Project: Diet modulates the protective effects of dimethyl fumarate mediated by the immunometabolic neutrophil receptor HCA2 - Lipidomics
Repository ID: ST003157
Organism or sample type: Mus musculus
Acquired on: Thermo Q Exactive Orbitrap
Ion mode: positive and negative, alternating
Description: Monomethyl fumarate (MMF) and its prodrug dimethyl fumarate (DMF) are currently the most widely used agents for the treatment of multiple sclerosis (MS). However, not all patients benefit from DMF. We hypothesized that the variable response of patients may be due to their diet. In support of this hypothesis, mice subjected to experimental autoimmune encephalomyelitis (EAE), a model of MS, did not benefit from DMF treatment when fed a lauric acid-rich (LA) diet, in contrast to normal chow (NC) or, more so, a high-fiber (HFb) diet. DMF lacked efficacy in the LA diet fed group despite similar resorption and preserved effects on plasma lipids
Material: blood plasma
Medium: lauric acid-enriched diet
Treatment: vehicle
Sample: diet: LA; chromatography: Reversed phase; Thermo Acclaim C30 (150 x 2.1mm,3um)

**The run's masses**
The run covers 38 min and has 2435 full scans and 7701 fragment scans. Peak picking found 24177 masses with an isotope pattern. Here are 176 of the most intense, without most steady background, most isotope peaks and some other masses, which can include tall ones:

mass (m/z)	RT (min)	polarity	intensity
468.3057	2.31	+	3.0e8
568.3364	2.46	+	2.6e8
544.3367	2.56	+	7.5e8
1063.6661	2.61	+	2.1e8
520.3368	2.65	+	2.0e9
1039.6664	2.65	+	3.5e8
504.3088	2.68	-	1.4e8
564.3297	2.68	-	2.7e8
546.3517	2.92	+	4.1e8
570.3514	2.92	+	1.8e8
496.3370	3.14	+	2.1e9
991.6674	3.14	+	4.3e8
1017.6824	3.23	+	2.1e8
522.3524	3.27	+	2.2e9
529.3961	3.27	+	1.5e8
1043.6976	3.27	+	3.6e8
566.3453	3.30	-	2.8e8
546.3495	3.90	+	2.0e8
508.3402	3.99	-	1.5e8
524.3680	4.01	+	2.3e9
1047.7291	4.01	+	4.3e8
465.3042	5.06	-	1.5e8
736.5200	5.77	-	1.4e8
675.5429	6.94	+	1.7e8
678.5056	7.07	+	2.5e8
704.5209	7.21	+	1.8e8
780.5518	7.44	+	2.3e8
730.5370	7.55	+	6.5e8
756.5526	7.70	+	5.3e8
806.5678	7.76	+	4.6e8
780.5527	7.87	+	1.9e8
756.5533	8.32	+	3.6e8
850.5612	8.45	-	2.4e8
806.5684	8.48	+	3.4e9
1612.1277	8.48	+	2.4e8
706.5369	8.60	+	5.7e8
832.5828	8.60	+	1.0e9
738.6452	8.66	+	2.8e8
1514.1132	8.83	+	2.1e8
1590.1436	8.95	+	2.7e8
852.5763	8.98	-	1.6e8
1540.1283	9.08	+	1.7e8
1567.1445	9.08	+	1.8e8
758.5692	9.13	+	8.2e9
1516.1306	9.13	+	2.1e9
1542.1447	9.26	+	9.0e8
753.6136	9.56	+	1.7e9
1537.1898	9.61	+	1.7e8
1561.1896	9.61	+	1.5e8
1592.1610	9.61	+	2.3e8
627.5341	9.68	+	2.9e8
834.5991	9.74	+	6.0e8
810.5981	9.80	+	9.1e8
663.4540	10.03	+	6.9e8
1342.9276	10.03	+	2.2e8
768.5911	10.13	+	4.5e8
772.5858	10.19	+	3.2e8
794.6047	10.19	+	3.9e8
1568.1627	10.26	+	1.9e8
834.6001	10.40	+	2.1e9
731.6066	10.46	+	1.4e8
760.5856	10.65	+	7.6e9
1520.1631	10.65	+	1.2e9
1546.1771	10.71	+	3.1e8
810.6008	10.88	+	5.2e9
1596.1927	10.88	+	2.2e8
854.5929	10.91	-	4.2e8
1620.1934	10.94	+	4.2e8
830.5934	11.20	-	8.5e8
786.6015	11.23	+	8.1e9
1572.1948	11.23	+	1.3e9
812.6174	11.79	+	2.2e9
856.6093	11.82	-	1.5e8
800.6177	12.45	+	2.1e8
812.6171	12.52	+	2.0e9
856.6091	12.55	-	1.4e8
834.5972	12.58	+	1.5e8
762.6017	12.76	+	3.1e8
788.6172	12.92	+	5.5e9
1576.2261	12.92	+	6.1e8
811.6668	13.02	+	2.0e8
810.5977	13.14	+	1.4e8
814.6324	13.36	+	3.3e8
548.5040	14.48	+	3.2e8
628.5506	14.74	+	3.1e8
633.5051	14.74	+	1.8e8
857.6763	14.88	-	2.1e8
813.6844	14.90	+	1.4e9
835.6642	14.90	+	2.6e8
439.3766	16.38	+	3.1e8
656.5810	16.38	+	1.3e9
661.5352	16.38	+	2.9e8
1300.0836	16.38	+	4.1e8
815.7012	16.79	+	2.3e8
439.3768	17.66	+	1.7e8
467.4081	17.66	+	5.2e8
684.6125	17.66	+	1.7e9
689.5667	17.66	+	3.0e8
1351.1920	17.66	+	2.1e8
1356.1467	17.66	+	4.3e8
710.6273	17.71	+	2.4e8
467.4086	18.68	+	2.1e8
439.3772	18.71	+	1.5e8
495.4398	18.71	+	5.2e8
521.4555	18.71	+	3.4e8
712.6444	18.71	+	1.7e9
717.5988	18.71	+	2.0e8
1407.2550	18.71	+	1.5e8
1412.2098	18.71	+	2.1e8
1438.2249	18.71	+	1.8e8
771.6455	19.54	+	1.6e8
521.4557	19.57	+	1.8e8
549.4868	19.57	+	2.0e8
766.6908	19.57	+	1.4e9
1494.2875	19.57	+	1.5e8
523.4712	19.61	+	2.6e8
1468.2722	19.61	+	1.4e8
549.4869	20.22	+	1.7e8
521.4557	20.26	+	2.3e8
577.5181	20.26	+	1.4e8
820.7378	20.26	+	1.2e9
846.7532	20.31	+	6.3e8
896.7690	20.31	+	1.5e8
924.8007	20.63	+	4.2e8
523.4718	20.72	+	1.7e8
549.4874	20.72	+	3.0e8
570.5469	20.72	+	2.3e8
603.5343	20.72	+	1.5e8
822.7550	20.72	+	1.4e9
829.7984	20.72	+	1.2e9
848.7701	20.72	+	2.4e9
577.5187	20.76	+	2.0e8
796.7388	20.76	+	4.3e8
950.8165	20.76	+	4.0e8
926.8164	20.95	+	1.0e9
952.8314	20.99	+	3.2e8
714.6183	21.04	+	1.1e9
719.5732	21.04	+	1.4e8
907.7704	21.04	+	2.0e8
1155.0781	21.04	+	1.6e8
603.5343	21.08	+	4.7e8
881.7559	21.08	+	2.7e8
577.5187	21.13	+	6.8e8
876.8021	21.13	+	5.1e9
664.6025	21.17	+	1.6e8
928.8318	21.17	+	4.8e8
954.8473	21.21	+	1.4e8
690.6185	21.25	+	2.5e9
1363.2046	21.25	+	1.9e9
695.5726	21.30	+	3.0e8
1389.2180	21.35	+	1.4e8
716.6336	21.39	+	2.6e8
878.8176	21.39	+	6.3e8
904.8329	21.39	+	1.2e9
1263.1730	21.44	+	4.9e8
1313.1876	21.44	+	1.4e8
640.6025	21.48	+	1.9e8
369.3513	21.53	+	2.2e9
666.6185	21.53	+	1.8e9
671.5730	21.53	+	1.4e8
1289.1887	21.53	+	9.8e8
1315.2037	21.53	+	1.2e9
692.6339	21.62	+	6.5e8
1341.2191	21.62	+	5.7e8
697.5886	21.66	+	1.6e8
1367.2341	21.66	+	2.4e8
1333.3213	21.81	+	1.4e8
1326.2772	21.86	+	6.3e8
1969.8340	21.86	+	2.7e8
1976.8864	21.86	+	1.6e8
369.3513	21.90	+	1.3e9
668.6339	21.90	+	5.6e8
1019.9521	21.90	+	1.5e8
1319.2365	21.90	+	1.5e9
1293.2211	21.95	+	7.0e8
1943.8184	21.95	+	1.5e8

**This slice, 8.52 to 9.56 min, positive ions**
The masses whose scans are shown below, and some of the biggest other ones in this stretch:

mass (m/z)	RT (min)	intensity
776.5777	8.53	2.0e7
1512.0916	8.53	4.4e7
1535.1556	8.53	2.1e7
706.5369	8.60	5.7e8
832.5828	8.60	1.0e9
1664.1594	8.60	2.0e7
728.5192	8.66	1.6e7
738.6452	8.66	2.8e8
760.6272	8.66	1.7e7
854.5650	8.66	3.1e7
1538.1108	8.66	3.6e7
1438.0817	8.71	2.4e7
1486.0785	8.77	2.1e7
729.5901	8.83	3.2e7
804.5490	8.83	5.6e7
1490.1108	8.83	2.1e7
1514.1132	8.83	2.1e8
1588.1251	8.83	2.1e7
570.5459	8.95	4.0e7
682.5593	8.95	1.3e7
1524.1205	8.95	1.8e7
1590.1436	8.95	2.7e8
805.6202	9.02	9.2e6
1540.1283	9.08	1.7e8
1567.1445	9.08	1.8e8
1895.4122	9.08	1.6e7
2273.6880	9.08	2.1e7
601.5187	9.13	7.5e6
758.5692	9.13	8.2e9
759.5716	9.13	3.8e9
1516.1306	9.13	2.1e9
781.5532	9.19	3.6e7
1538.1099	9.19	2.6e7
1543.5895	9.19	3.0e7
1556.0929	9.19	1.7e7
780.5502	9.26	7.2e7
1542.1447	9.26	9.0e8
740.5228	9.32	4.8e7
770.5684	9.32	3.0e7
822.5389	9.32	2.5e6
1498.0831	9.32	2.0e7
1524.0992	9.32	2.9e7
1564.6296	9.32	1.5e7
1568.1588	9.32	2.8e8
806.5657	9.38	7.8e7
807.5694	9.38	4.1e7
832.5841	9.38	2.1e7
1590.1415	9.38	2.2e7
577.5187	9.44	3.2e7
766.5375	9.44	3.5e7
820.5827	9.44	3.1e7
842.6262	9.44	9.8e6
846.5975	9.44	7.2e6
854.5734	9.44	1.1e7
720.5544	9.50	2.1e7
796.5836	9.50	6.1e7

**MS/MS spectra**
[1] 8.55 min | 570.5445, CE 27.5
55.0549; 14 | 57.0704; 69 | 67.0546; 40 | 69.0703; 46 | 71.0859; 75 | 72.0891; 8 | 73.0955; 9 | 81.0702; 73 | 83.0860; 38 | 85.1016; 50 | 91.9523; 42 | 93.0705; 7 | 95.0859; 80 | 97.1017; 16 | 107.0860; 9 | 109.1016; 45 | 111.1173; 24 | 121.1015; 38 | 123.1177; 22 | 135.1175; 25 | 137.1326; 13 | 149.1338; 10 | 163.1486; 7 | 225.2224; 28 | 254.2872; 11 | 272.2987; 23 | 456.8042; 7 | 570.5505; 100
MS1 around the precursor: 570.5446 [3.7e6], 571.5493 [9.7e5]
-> Formula candidates: C35H72NO4+ 0.70. Under C35H72NO4+: fragments: 254.2872 C17H36N+, 225.2224 C15H29O+, 163.1486 C12H19+, 149.1338 C11H17+, 137.1326 C10H17+, 135.1175 C10H15+, 123.1177 C9H15+, 121.1015 C9H13+, 111.1173 C8H15+, 109.1016 C8H13+, 107.0860 C8H11+, 97.1017 C7H13+, 95.0859 C7H11+, 93.0705 C7H9+, 85.1016 C6H13+, 83.0860 C6H11+, 81.0702 C6H9+, 71.0859 C5H11+, 69.0703 C5H9+, 67.0546 C5H7+, 57.0704 C4H9+, 55.0549 C4H7+. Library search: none.

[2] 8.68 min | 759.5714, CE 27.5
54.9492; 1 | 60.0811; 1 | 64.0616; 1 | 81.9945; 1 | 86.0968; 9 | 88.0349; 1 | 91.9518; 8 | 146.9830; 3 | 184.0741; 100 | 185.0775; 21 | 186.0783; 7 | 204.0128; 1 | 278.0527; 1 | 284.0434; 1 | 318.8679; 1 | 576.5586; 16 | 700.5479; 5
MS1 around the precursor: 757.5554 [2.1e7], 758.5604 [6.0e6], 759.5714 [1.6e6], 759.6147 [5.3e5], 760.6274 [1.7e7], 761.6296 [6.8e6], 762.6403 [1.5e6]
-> Probably PC 34:2, C42H80NO8P, as [M+H]+. The selected precursor is its M+1 isotope peak. Confidence 0.78.

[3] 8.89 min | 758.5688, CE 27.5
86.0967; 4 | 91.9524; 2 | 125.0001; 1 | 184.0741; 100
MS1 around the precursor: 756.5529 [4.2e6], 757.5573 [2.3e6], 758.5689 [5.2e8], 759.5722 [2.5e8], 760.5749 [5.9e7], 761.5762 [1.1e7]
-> Lipid PC 34:2 (C42H80NO8P, [M+H]+); chains and positions are not fixed. Confidence 0.99.
Assigned peaks:
- 184.0741 C5H15NO4P+

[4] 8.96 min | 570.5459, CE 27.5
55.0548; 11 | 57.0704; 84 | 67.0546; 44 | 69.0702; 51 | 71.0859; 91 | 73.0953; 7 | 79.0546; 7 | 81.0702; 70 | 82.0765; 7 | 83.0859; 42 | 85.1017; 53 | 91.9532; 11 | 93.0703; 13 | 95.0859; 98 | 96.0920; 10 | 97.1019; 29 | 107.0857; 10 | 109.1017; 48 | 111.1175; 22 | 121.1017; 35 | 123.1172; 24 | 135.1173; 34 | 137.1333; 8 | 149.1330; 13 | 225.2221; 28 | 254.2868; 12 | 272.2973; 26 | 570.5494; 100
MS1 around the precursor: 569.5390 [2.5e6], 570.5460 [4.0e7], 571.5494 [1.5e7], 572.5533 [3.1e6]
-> Formula candidates: C35H72NO4+ 0.84. Under C35H72NO4+: fragment formulas: 272.2973 C17H38NO+, 254.2868 C17H36N+, 225.2221 C15H29O+, 149.1330 C11H17+, 137.1333 C10H17+, 135.1173 C10H15+, 123.1172 C9H15+, 121.1017 C9H13+, 111.1175 C8H15+, 109.1017 C8H13+, 107.0857 C8H11+, 97.1019 C7H13+, 95.0859 C7H11+, 93.0703 C7H9+, 85.1017 C6H13+, 83.0859 C6H11+, 81.0702 C6H9+, 79.0546 C6H7+, 71.0859 C5H11+, 69.0702 C5H9+, 67.0546 C5H7+, 57.0704 C4H9+, 55.0548 C4H7+. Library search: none.

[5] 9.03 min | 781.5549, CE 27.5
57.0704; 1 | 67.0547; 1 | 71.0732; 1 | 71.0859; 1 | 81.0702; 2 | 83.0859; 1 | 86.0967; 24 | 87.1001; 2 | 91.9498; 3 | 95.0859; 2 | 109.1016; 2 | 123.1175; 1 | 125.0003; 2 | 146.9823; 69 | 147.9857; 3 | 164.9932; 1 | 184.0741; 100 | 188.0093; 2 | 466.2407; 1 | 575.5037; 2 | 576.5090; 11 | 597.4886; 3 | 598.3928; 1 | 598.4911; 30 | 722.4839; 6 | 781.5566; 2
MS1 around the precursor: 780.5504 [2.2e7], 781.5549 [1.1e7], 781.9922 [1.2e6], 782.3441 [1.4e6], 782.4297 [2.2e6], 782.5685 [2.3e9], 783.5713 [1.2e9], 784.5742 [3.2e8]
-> Tentative composition C43H78N2O8P+. Another ion of the same compound would help confirm this. Confidence 0.64.
Assigned peaks:
- 781.5566 precursor
- 722.4839 C40H69NO8P+ (loss of C3H9N)
- 184.0741 C5H15NO4P+
- 86.0967 C5H12N+

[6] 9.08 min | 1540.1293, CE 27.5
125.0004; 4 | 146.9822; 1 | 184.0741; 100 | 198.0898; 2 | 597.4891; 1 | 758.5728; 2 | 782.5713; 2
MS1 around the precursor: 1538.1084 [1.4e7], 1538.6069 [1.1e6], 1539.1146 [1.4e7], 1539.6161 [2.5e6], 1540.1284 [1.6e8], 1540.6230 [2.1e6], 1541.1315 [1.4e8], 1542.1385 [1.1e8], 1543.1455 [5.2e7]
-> Tentative composition C86H161N2O16P2+.
Assigned peaks:
- 184.0741 C5H15NO4P+

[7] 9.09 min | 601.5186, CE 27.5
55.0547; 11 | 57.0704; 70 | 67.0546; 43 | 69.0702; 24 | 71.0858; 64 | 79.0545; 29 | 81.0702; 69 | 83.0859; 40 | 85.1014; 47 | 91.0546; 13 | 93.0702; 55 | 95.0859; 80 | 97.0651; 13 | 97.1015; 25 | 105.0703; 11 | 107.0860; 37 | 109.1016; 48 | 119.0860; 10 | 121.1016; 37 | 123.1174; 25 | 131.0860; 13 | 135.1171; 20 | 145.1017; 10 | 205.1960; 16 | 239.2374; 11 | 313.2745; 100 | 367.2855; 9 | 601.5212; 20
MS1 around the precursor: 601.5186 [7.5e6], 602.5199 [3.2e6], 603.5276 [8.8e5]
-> Ion C39H69O4+, likely [M+H-H2O]+ of C39H70O5; structure open. Confidence 0.86. Likely class: Glycerolipids.
Assigned peaks:
- 601.5212 precursor
- 367.2855 C22H39O4+
- 313.2745 C19H37O3+
- 239.2374 C16H31O+
- 205.1960 C15H25+
- 145.1017 C11H13+
- 135.1171 C10H15+
- 131.0860 C10H11+
- 123.1174 C9H15+
- 121.1016 C9H13+
- 119.0860 C9H11+
- 109.1016 C8H13+
- 107.0860 C8H11+
- 105.0703 C8H9+
- 97.1015 C7H13+
- 97.0651 C6H9O+
- 95.0859 C7H11+
- 93.0702 C7H9+
- 91.0546 C7H7+
- 85.1014 C6H13+
- 83.0859 C6H11+
- 81.0702 C6H9+
- 79.0545 C6H7+
- 71.0858 C5H11+
- 69.0702 C5H9+
- 67.0546 C5H7+
- 57.0704 C4H9+
- 55.0547 C4H7+

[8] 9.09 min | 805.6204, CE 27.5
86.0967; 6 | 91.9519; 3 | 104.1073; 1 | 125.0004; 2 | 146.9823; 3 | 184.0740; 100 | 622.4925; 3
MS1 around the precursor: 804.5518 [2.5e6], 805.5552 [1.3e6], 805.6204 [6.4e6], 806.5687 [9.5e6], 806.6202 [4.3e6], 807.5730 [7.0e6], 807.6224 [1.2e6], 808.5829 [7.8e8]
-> Tentative composition C45H87N2NaO6P+. The call may need more than this one scan. Confidence 0.76.
Assigned peaks:
- 86.0967 C5H12N+

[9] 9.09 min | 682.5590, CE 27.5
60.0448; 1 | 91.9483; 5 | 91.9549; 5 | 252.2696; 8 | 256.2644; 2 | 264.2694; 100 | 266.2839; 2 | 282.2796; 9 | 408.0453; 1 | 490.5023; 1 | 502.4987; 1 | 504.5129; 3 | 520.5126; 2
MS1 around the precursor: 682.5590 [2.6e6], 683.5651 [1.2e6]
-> Probably HexCer 34:1;O2, C40H77NO8, as [M+H-H2O]+. Confidence 0.81.
Assigned peaks:
- 282.2796 C18H36NO+
- 264.2694 C18H34N+
- 252.2696 C17H34N+

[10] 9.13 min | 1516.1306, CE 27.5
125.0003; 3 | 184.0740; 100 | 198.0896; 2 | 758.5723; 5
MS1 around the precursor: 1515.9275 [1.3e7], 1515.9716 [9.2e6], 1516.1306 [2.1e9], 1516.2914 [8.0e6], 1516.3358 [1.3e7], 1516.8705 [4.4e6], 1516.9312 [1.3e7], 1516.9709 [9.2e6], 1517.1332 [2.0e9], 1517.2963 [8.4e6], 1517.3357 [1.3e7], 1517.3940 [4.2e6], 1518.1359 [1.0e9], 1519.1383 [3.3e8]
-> This mass peaks at the same time as that of scan 3, and together they fit one molecule, C42H80NO8P, as [M+H]+ there and [2M+H]+ here. Lipid PC 34:2 (C42H80NO8P, [2M+H]+); chains and positions are not fixed. Another ion of the same compound would help confirm this. Confidence 0.92.
Assigned peaks:
- 184.0740 C5H15NO4P+

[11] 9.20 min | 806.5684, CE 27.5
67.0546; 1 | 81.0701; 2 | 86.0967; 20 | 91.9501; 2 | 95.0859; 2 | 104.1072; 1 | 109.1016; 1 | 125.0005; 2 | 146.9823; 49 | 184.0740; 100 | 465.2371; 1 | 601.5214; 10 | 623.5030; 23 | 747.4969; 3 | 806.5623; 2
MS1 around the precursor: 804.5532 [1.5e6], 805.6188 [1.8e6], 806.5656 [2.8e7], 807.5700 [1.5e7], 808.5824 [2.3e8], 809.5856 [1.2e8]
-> Tentative composition C44H82NNaO8P+. Confidence 0.60. Likely class: Glycerophospholipids.
Assigned peaks:
- 806.5623 precursor
- 146.9823 C2H5NaO4P+
- 86.0967 C5H12N+

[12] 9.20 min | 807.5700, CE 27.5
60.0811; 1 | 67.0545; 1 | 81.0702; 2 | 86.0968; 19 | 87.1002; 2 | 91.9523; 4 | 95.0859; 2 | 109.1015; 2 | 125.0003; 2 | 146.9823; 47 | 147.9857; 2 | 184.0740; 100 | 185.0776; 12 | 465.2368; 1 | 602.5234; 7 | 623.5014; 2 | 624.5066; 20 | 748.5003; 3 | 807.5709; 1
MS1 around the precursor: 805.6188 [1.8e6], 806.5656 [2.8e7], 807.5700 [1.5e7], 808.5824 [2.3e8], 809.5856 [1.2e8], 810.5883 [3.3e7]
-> Probably PC 38:6, C46H80NO8P, as [M+H]+. The selected precursor is its M+1 isotope peak. Confidence 0.86.

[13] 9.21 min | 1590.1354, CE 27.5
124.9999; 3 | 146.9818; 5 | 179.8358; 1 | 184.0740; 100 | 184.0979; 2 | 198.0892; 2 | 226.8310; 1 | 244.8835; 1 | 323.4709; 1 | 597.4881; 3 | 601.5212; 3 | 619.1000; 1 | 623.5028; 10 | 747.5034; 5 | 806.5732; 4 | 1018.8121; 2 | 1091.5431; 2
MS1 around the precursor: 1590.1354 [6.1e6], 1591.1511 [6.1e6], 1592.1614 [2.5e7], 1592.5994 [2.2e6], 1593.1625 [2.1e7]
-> Comes out with scan 11, and the two masses fit one molecule, C44H82NO8P, as [M+Na]+ there and [2M+Na]+ here. Probably PC 36:3, C44H82NO8P, as [2M+Na]+. Another ion of the same compound would help confirm this. Confidence 0.84.

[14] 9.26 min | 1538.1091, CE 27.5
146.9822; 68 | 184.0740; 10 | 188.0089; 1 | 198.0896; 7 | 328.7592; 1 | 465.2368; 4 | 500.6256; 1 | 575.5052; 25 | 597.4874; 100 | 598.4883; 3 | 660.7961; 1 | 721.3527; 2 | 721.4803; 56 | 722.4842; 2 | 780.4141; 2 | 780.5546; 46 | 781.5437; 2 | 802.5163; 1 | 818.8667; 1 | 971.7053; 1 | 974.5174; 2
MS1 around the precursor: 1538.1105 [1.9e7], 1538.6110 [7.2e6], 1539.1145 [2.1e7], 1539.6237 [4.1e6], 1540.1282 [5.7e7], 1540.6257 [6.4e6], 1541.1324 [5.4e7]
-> This mass peaks at the same time as that of scan 3, and together they fit one molecule, C42H80NO8P, as [M+H]+ there and [2M+Na]+ here. That would make the ion C84H160N2NaO16P2+.

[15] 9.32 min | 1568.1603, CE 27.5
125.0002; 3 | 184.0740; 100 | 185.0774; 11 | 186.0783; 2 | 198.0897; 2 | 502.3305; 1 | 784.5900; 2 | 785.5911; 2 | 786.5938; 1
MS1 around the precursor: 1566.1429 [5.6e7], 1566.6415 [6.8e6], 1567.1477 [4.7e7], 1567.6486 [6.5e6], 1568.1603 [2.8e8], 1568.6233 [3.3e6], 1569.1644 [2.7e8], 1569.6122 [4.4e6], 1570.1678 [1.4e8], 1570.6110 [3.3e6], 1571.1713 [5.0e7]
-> Lipid PC 36:3 (C44H82NO8P, [2M+H]+); chains and positions are not fixed. Another ion of the same compound would help confirm this. Confidence 0.93.
Assigned peaks:
- 184.0740 C5H15NO4P+

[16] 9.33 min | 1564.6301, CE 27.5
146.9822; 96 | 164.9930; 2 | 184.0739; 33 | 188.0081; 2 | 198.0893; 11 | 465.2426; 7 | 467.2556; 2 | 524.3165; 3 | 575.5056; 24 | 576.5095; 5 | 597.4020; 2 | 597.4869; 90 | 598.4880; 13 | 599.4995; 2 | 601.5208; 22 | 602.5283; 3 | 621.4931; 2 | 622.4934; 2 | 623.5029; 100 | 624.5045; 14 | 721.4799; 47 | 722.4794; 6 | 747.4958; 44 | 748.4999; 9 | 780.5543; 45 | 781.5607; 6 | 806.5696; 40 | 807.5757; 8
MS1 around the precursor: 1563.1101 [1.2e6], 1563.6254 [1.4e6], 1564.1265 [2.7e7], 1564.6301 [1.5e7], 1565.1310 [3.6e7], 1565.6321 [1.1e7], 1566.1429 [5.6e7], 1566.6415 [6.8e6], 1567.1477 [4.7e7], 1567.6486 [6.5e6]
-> Likely multiply charged ion. Another ion of the same compound would help confirm this. Confidence 0.90.

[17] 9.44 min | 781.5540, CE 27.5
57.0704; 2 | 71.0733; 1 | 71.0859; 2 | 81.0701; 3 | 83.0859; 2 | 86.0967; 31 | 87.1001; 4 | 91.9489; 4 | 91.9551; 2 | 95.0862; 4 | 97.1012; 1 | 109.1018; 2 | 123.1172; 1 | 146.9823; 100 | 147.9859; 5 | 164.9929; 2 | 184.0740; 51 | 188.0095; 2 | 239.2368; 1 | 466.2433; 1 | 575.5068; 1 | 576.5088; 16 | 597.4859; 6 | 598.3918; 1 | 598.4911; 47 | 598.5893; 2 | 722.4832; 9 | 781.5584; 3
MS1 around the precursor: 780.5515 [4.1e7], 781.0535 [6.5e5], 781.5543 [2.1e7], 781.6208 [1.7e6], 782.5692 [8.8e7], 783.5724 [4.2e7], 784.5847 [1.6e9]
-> Tentative composition C43H78N2O8P+. Another ion of the same compound would help confirm this. Confidence 0.66.
Assigned peaks:
- 781.5584 precursor
- 722.4832 C40H69NO8P+ (loss of C3H9N)
- 184.0740 C5H15NO4P+
- 86.0967 C5H12N+

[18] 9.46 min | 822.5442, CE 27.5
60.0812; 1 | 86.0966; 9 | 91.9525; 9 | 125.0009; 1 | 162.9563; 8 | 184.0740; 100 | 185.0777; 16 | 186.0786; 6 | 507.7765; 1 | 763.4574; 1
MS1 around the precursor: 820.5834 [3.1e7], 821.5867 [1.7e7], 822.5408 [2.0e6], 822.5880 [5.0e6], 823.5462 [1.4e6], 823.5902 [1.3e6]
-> This mass peaks at the same time as that of scan 13, and together they fit one molecule, C44H82NO8P, as [2M+Na]+ there and [M+K]+ here. That would make the ion C44H82KNO8P+.
Assigned peaks:
- 162.9563 C2H5KO4P+
- 86.0966 C5H12N+

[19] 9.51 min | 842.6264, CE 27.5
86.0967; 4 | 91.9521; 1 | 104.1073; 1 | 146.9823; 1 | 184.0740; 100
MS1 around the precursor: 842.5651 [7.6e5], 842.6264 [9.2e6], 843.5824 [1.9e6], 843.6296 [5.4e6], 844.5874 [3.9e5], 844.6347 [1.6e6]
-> Tentative composition C47H89NO9P+.
Assigned peaks:
- 184.0740 C5H15NO4P+
- 86.0967 C5H12N+

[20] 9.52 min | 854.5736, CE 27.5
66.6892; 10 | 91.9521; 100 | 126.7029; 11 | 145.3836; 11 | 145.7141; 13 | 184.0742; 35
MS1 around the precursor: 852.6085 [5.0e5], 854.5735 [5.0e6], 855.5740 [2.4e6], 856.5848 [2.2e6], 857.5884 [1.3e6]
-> Tentative composition C48H82NNaO8P+. This scan alone may not settle the call. Some main peaks are unassigned, so the spectrum may be mixed.

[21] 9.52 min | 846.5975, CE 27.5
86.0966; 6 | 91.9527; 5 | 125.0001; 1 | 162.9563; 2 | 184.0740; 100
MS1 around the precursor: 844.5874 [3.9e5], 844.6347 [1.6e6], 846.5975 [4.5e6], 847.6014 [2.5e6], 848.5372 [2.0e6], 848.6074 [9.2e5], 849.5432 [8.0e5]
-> Tentative composition C49H85NO8P+. This scan alone may not settle the call. Confidence 0.80.
Assigned peaks:
- 184.0740 C5H15NO4P+
- 86.0966 C5H12N+

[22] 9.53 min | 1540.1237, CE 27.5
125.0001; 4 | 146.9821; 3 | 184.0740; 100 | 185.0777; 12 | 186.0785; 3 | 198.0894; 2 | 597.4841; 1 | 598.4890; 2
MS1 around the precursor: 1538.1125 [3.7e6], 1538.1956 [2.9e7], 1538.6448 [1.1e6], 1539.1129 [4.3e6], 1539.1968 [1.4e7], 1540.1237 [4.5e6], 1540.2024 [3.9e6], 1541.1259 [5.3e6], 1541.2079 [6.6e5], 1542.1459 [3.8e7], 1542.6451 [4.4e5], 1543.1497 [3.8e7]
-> Ion C86H161N2O16P2+, likely [2M+H]+ of C43H80NO8P; structure open. Confidence 0.82. Likely class: Glycerophospholipids. Another ion of the same compound would help confirm this.
Assigned peaks:
- 184.0740 C5H15NO4P+

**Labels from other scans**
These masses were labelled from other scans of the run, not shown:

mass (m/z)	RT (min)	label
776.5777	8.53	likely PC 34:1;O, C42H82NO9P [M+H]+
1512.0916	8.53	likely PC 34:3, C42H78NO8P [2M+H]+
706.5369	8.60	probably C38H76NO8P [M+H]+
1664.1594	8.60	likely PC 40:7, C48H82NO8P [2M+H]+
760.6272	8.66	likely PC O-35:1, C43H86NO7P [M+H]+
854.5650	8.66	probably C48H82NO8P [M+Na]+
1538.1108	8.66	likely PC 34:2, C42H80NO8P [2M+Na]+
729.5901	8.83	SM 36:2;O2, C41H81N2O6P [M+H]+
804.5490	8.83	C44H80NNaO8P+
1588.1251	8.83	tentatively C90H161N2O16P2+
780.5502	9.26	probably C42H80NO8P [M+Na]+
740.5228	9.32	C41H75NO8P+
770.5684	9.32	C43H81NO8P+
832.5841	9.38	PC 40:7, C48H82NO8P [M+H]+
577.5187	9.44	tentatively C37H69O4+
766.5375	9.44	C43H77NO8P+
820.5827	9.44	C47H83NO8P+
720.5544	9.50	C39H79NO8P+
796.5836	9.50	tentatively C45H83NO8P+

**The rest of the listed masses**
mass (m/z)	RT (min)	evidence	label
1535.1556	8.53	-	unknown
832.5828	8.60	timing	probably [M+H]+ of the molecule that gives 1664.1594 (likely PC 40:7)
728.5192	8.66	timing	probably [M+Na]+ of the molecule that gives 706.5369 (C38H76NO8P)
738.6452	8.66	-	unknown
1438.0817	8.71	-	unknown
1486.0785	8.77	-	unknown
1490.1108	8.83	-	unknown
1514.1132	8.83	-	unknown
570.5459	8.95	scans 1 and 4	unknown
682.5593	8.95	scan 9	likely HexCer 34:1;O2, C40H77NO8 [M+H-H2O]+
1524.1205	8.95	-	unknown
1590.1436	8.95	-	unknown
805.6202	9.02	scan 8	tentatively C45H87N2NaO6P+
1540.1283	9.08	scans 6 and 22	probably C43H80NO8P [2M+H]+
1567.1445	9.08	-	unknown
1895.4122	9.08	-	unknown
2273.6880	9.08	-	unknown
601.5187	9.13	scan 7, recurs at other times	probably C39H70O5 [M+H-H2O]+ (perhaps background, or a peak's tail)
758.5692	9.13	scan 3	PC 34:2, C42H80NO8P [M+H]+
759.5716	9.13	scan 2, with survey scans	probably an isotope peak of 758.5692
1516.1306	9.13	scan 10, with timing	probably [2M+H]+ of the molecule that gives 758.5692 (PC 34:2)
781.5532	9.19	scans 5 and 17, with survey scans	probably an isotope peak of 780.5502, and not the ion that its scan alone suggests
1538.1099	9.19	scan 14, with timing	probably [2M+Na]+ of the molecule that gives 758.5692 (PC 34:2)
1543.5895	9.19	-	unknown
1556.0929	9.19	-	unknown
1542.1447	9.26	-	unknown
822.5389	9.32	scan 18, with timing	probably [M+K]+ of the molecule that gives 1590.1415 (likely PC 36:3)
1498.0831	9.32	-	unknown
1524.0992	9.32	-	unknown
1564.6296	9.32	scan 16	probably a multiply charged ion
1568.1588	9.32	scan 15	likely PC 36:3, C44H82NO8P [2M+H]+
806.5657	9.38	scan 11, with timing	probably [M+Na]+ of the molecule that gives 1590.1415 (likely PC 36:3)
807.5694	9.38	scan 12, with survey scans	probably an isotope peak of 806.5657
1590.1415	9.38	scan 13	likely PC 36:3, C44H82NO8P [2M+Na]+
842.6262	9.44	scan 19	tentatively C47H89NO9P+
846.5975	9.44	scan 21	tentatively C49H85NO8P+
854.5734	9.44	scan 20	tentatively C48H82NNaO8P+ (the spectrum may be mixed)

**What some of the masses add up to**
- At 8.60 min, 2 masses probably come from one molecule, likely PC 40:7 (C48H82NO8P): 1664.1594 [2M+H]+ and 832.5828 [M+H]+.
- At 8.60 min, 2 masses probably come from one molecule, C38H76NO8P: 706.5369 [M+H]+ and 728.5192 [M+Na]+.
- At 9.13 min, 3 masses probably come from one molecule, PC 34:2 (C42H80NO8P): 758.5692 [M+H]+, 1516.1306 [2M+H]+ and 1538.1099 [2M+Na]+.
- At 9.38 min, 3 masses probably come from one molecule, likely PC 36:3 (C44H82NO8P): 1590.1415 [2M+Na]+, 806.5657 [M+Na]+ and 822.5389 [M+K]+.